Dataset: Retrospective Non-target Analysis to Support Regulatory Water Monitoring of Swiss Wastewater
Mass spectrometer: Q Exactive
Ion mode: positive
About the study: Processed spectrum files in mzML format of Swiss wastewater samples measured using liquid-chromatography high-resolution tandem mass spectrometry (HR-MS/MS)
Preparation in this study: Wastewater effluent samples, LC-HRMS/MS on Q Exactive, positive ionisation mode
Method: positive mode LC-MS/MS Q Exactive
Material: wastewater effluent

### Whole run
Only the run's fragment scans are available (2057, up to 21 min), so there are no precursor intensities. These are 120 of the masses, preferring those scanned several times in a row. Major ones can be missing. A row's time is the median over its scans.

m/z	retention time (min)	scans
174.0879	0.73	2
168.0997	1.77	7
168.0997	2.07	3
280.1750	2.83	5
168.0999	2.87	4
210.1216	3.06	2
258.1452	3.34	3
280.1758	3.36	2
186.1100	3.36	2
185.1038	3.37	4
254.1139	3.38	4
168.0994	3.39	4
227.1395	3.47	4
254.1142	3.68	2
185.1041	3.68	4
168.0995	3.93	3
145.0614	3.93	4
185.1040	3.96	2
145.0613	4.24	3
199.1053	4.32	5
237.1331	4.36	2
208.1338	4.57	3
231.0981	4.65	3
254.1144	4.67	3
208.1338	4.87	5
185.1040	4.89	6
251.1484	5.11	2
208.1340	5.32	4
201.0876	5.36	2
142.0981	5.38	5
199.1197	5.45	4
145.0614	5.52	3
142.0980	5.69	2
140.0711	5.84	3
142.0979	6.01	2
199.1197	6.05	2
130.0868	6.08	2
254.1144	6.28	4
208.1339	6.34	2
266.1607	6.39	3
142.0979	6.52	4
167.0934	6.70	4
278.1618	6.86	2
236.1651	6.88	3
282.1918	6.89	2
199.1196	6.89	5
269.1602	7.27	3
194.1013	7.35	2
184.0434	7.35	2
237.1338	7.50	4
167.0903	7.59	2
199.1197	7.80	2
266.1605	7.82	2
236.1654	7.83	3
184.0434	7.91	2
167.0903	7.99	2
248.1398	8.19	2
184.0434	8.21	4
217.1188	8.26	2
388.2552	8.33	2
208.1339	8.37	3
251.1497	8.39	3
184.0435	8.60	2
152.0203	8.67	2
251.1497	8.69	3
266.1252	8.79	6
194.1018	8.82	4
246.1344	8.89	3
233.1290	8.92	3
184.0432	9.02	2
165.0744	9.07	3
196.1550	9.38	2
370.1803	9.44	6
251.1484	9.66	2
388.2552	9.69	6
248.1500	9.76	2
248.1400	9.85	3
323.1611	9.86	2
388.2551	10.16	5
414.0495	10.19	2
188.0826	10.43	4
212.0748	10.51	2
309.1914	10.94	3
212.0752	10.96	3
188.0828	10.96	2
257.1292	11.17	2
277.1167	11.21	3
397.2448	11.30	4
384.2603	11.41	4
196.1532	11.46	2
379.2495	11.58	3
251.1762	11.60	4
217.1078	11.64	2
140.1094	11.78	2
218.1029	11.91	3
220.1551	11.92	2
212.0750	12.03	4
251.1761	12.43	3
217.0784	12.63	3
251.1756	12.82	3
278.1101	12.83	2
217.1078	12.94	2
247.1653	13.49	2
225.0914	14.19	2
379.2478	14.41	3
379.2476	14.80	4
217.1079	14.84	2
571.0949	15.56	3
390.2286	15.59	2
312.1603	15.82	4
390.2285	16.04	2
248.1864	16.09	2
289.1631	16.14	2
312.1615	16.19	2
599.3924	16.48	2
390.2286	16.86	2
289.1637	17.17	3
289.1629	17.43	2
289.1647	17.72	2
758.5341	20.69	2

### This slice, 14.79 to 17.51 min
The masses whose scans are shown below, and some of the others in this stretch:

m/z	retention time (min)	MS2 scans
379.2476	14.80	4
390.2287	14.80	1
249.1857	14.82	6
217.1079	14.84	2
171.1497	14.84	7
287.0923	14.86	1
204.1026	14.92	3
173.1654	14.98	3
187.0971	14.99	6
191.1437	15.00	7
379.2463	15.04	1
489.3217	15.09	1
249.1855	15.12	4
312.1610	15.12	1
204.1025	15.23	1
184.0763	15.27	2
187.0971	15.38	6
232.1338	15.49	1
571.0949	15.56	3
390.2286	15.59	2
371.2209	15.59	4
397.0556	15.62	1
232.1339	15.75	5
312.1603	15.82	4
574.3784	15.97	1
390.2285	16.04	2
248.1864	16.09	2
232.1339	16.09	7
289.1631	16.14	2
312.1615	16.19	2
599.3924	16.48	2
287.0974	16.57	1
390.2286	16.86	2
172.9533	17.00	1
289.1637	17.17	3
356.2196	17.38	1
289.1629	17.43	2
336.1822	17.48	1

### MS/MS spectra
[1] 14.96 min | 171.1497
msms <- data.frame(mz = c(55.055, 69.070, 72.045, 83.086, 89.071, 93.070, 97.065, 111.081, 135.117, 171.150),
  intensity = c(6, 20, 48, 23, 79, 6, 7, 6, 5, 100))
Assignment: [M+H]+ of C9H18N2O; best candidate, uncertain: 3-Cyclohexyl-1,1-dimethylurea, CN(C)C(=O)NC1CCCCC1.
Annotated peaks: 171.150: precursor | 111.081: C7H11O+ (C2H8N2 lost) | 97.065: C6H9O+ (C3H10N2 lost) | 93.070: C7H9+ | 89.071: C3H9N2O+ (C6H10 lost) | 83.086: C6H11+ (C3H8N2O lost) | 72.045: C3H6NO+ (C6H13N lost) | 69.070: C5H9+ (C4H10N2O lost) | 55.055: C4H7+ (C5H12N2O lost)
Chance of each structure for C9H18N2O [M+H]+: 0.59 3-Cyclohexyl-1,1-dimethylurea, CN(C)C(=O)NC1CCCCC1 | 0.41 not listed

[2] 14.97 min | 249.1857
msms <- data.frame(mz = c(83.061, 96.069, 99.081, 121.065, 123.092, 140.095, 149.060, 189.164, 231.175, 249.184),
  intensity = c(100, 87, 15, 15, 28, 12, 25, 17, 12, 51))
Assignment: Ion formula C16H25O2+; adduct and structure open. This scan alone may not settle the call.

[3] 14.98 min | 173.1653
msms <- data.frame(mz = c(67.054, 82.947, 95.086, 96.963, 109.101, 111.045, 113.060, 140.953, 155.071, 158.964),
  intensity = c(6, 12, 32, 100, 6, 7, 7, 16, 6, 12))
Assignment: C9H21N2O+; most likely C9H20N2O as [M+H]+. No structure assigned. Much of the strong signal is not assigned to this ion.

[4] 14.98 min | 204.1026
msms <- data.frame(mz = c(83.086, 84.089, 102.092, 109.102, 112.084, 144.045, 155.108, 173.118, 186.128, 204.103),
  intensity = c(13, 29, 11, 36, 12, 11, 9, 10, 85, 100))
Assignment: Ion formula probably C12H14NO2+. This scan alone may not settle the call.

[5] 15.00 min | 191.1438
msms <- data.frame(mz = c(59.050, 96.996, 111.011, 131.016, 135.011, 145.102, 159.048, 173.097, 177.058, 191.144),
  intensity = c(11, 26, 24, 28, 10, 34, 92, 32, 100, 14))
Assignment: Ion formula probably C13H19O+. Much of the strong signal is not assigned to this ion.

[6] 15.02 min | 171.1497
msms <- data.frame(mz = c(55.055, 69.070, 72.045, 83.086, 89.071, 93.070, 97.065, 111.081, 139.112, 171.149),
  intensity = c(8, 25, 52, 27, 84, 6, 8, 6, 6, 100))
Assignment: [M+H]+ of C9H18N2O; best candidate, uncertain: 3-Cyclohexyl-1,1-dimethylurea, CN(C)C(=O)NC1CCCCC1.
Annotated peaks: 171.149: precursor | 111.081: C7H11O+ (C2H8N2 lost) | 97.065: C6H9O+ (C3H10N2 lost) | 93.070: C7H9+ | 89.071: C3H9N2O+ (C6H10 lost) | 83.086: C6H11+ (C3H8N2O lost) | 72.045: C3H6NO+ (C6H13N lost) | 69.070: C5H9+ (C4H10N2O lost) | 55.055: C4H7+ (C5H12N2O lost)
Chance of each structure for C9H18N2O [M+H]+: 0.60 3-Cyclohexyl-1,1-dimethylurea, CN(C)C(=O)NC1CCCCC1 | 0.40 not listed

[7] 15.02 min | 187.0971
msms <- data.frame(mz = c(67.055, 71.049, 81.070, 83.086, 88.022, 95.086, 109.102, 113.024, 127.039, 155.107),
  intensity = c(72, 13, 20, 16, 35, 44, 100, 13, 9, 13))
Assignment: C9H15O4+; most likely C9H14O4 as [M+H]+. No structure assigned.
Annotated peaks: 127.039: C6H7O3+ (C3H8O lost) | 113.024: C5H5O3+ (C4H10O lost) | 109.102: C8H13+ (CH2O4 lost) | 95.086: C7H11+ (C2H4O4 lost) | 83.086: C6H11+ (C3H4O4 lost) | 81.070: C6H9+ (C3H6O4 lost) | 71.049: C4H7O+ (C5H8O3 lost) | 67.055: C5H7+ (C4H8O4 lost)

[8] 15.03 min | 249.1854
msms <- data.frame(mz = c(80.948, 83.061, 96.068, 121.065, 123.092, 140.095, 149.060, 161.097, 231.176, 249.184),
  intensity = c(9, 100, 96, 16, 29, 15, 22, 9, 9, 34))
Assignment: Ion formula C16H25O2+; adduct and structure open. This scan alone may not settle the call.

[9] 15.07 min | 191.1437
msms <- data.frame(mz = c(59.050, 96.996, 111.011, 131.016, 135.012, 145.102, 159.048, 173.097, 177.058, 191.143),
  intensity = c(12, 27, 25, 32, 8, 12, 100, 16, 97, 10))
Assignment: Ion formula probably C13H19O+. Much of the strong signal is not assigned to this ion.

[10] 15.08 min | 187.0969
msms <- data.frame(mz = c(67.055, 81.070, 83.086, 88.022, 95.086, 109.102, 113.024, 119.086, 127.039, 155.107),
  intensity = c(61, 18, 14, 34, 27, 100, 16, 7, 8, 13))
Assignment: C9H15O4+; most likely C9H14O4 as [M+H]+. No structure assigned.
Annotated peaks: 127.039: C6H7O3+ (C3H8O lost) | 113.024: C5H5O3+ (C4H10O lost) | 109.102: C8H13+ (CH2O4 lost) | 95.086: C7H11+ (C2H4O4 lost) | 83.086: C6H11+ (C3H4O4 lost) | 81.070: C6H9+ (C3H6O4 lost) | 67.055: C5H7+ (C4H8O4 lost)

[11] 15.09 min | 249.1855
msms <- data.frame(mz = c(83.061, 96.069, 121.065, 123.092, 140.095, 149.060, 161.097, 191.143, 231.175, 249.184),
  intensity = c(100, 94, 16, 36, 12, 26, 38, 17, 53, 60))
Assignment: Ion formula C16H25O2+; adduct and structure open.

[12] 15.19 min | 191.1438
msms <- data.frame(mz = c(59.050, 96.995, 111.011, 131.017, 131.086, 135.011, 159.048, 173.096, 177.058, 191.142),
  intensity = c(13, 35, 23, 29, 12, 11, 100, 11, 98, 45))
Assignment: Ion formula probably C13H19O+. Much of the strong signal is not assigned to this ion.

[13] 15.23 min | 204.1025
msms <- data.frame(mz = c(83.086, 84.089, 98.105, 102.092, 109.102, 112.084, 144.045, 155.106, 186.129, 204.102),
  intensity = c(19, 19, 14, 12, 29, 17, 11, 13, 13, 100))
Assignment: C12H14NO2+; most likely C12H13NO2 as [M+H]+. No structure assigned.

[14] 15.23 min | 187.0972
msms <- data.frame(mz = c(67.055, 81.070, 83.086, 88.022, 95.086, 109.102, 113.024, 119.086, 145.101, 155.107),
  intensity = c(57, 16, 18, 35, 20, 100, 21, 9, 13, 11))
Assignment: C9H15O4+; most likely C9H14O4 as [M+H]+. No structure assigned.
Annotated peaks: 113.024: C5H5O3+ (C4H10O lost) | 109.102: C8H13+ (CH2O4 lost) | 95.086: C7H11+ (C2H4O4 lost) | 83.086: C6H11+ (C3H4O4 lost) | 81.070: C6H9+ (C3H6O4 lost) | 67.055: C5H7+ (C4H8O4 lost)

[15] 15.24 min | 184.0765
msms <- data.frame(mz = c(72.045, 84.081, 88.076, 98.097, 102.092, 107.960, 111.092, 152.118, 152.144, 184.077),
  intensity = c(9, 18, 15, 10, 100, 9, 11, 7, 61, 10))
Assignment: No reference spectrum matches. No formula scored well. Fragments with one fitting formula: 111.092 C6H11N2+, 88.076 C4H10NO+.

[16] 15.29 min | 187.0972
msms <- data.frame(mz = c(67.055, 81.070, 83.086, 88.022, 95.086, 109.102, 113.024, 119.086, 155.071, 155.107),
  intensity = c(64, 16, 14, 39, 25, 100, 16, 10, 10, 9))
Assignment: C9H15O4+; most likely C9H14O4 as [M+H]+. No structure assigned.
Annotated peaks: 155.071: C8H11O3+ (CH4O lost) | 113.024: C5H5O3+ (C4H10O lost) | 109.102: C8H13+ (CH2O4 lost) | 95.086: C7H11+ (C2H4O4 lost) | 83.086: C6H11+ (C3H4O4 lost) | 81.070: C6H9+ (C3H6O4 lost) | 67.055: C5H7+ (C4H8O4 lost)

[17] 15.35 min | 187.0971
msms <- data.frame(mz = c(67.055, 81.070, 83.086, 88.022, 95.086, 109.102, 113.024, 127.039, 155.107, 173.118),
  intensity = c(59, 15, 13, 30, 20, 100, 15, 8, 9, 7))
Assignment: C9H15O4+; most likely C9H14O4 as [M+H]+. No structure assigned.
Annotated peaks: 127.039: C6H7O3+ (C3H8O lost) | 113.024: C5H5O3+ (C4H10O lost) | 109.102: C8H13+ (CH2O4 lost) | 95.086: C7H11+ (C2H4O4 lost) | 83.086: C6H11+ (C3H4O4 lost) | 81.070: C6H9+ (C3H6O4 lost) | 67.055: C5H7+ (C4H8O4 lost)

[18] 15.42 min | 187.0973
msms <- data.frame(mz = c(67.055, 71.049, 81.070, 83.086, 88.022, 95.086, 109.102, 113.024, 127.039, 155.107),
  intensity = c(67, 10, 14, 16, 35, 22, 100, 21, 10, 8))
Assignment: C9H15O4+; most likely C9H14O4 as [M+H]+. No structure assigned.
Annotated peaks: 127.039: C6H7O3+ (C3H8O lost) | 113.024: C5H5O3+ (C4H10O lost) | 109.102: C8H13+ (CH2O4 lost) | 95.086: C7H11+ (C2H4O4 lost) | 83.086: C6H11+ (C3H4O4 lost) | 81.070: C6H9+ (C3H6O4 lost) | 71.049: C4H7O+ (C5H8O3 lost) | 67.055: C5H7+ (C4H8O4 lost)

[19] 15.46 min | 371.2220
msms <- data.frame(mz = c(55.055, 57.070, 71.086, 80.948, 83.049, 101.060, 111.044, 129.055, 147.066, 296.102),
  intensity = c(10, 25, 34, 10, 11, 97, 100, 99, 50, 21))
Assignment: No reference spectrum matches. Candidate ion formulas, none certain: C23H31O4+, score 0.49. Fragments with one fitting formula: 147.066 C6H11O4+, 129.055 C6H9O3+, 111.044 C6H7O2+, 101.060 C5H9O2+, 83.049 C5H7O+, 71.086 C5H11+, 57.070 C4H9+, 55.055 C4H7+.

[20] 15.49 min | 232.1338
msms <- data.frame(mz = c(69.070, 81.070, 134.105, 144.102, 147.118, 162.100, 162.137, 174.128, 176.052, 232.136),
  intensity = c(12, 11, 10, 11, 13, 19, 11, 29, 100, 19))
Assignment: Ion formula C14H18NO2+; adduct and structure open. This scan alone may not settle the call.

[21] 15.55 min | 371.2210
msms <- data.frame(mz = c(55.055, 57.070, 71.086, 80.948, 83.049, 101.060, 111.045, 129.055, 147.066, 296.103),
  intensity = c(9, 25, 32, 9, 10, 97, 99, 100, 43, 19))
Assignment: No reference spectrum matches. Candidate ion formulas, none certain: C16H36O7P+, score 0.08. Fragments with one fitting formula: 147.066 C6H11O4+, 129.055 C6H9O3+, 111.045 C6H7O2+, 101.060 C5H9O2+, 83.049 C5H7O+, 71.086 C5H11+, 57.070 C4H9+, 55.055 C4H7+.

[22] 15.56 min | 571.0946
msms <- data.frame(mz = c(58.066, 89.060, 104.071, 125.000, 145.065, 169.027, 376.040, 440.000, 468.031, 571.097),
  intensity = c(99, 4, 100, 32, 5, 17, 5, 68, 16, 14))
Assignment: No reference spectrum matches. No formula scored well. Fragments with one fitting formula: 104.071 C4H10NO2+, 58.066 C3H8N+.

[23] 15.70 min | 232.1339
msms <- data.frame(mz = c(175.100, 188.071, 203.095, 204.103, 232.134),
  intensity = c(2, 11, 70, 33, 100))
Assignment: Neutral formula C14H17NO2 ([M+H]+); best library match 7-Diethylamino-4-methylcoumarin, SMILES CCN(CC)c1ccc2c(C)cc(=O)oc2c1. Regioisomers cannot be ruled out by MS2.
Annotated peaks: 232.134: precursor | 204.103: C12H14NO2+ (C2H4 lost) | 203.095: C12H13NO2+• | 188.071: C11H10NO2+ (C3H8 lost)

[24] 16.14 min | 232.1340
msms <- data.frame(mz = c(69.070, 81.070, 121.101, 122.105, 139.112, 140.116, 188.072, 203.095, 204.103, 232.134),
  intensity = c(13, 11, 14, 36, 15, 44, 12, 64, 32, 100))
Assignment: [M+H]+ of C14H17NO2; best candidate, uncertain: 7-Diethylamino-4-methylcoumarin, CCN(CC)c1ccc2c(C)cc(=O)oc2c1. Likely class: Coumarins and derivatives.
Annotated peaks: 232.134: precursor | 204.103: C12H14NO2+ (C2H4 lost) | 203.095: C12H13NO2+• | 188.072: C11H10NO2+ (C3H8 lost) | 139.112: C9H15O+ (C5H3NO lost) | 121.101: C9H13+ (C5H5NO2 lost) | 81.070: C6H9+ (C8H9NO2 lost) | 69.070: C5H9+ (C9H9NO2 lost)
Chance of each structure for C14H17NO2 [M+H]+: 0.62 7-Diethylamino-4-methylcoumarin, CCN(CC)c1ccc2c(C)cc(=O)oc2c1 | 0.38 not listed

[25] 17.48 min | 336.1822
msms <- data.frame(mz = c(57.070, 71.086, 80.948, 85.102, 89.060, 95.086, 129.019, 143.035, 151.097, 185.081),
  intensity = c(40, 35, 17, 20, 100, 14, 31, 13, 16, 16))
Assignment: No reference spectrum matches. Candidate ion formulas, none certain: C18H26NO5+, score 0.48. Fragments with one fitting formula: 151.097 C6H15O4+, 143.035 C6H7O4+, 129.019 C5H5O4+, 95.086 C7H11+, 89.060 C4H9O2+, 85.102 C6H13+, 71.086 C5H11+, 57.070 C4H9+. Often a marker: 89.060 (polyethylene glycol unit); isomers are possible.

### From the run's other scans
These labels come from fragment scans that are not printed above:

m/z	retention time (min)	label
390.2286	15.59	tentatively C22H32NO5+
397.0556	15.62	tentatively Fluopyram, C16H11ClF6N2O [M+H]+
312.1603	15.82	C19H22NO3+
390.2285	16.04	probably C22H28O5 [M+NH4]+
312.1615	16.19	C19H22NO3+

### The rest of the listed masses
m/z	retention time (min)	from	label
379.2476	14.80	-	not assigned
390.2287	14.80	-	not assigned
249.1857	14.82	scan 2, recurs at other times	probably C16H25O2+ (perhaps background, or a peak's tail)
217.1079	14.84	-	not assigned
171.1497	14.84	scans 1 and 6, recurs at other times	tentatively 3-Cyclohexyl-1,1-dimethylurea, C9H18N2O [M+H]+ (perhaps background, or a peak's tail)
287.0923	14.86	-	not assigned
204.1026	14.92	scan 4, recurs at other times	tentatively C12H14NO2+ (perhaps background, or a peak's tail)
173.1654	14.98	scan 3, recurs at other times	probably C9H20N2O [M+H]+ (the spectrum may be mixed) (perhaps background, or a peak's tail)
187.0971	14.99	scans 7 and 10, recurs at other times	probably C9H14O4 [M+H]+ (perhaps background, or a peak's tail)
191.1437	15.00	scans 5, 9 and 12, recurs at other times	tentatively C13H19O+ (the spectrum may be mixed) (perhaps background, or a peak's tail)
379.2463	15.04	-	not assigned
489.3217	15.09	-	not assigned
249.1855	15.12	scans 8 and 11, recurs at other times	probably C16H25O2+ (perhaps background, or a peak's tail)
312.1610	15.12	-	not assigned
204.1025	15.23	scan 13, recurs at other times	probably C12H13NO2 [M+H]+ (perhaps background, or a peak's tail)
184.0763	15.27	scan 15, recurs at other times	not assigned (perhaps background, or a peak's tail)
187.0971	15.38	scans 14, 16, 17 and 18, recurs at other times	probably C9H14O4 [M+H]+ (perhaps background, or a peak's tail)
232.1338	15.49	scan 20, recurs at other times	probably C14H18NO2+ (perhaps background, or a peak's tail)
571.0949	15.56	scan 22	not assigned
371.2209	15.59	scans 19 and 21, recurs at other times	not assigned (perhaps background, or a peak's tail)
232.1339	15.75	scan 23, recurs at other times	putatively 7-Diethylamino-4-methylcoumarin, C14H17NO2 [M+H]+, usually a lab contaminant (perhaps background, or a peak's tail)
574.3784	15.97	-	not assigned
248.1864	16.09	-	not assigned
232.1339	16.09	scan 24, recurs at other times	tentatively 7-Diethylamino-4-methylcoumarin, C14H17NO2 [M+H]+, usually a lab contaminant (perhaps background, or a peak's tail)
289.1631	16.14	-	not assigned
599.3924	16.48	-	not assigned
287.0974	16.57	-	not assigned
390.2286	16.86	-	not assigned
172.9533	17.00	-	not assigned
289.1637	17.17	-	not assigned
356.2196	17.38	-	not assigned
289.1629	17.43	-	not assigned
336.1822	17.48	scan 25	not assigned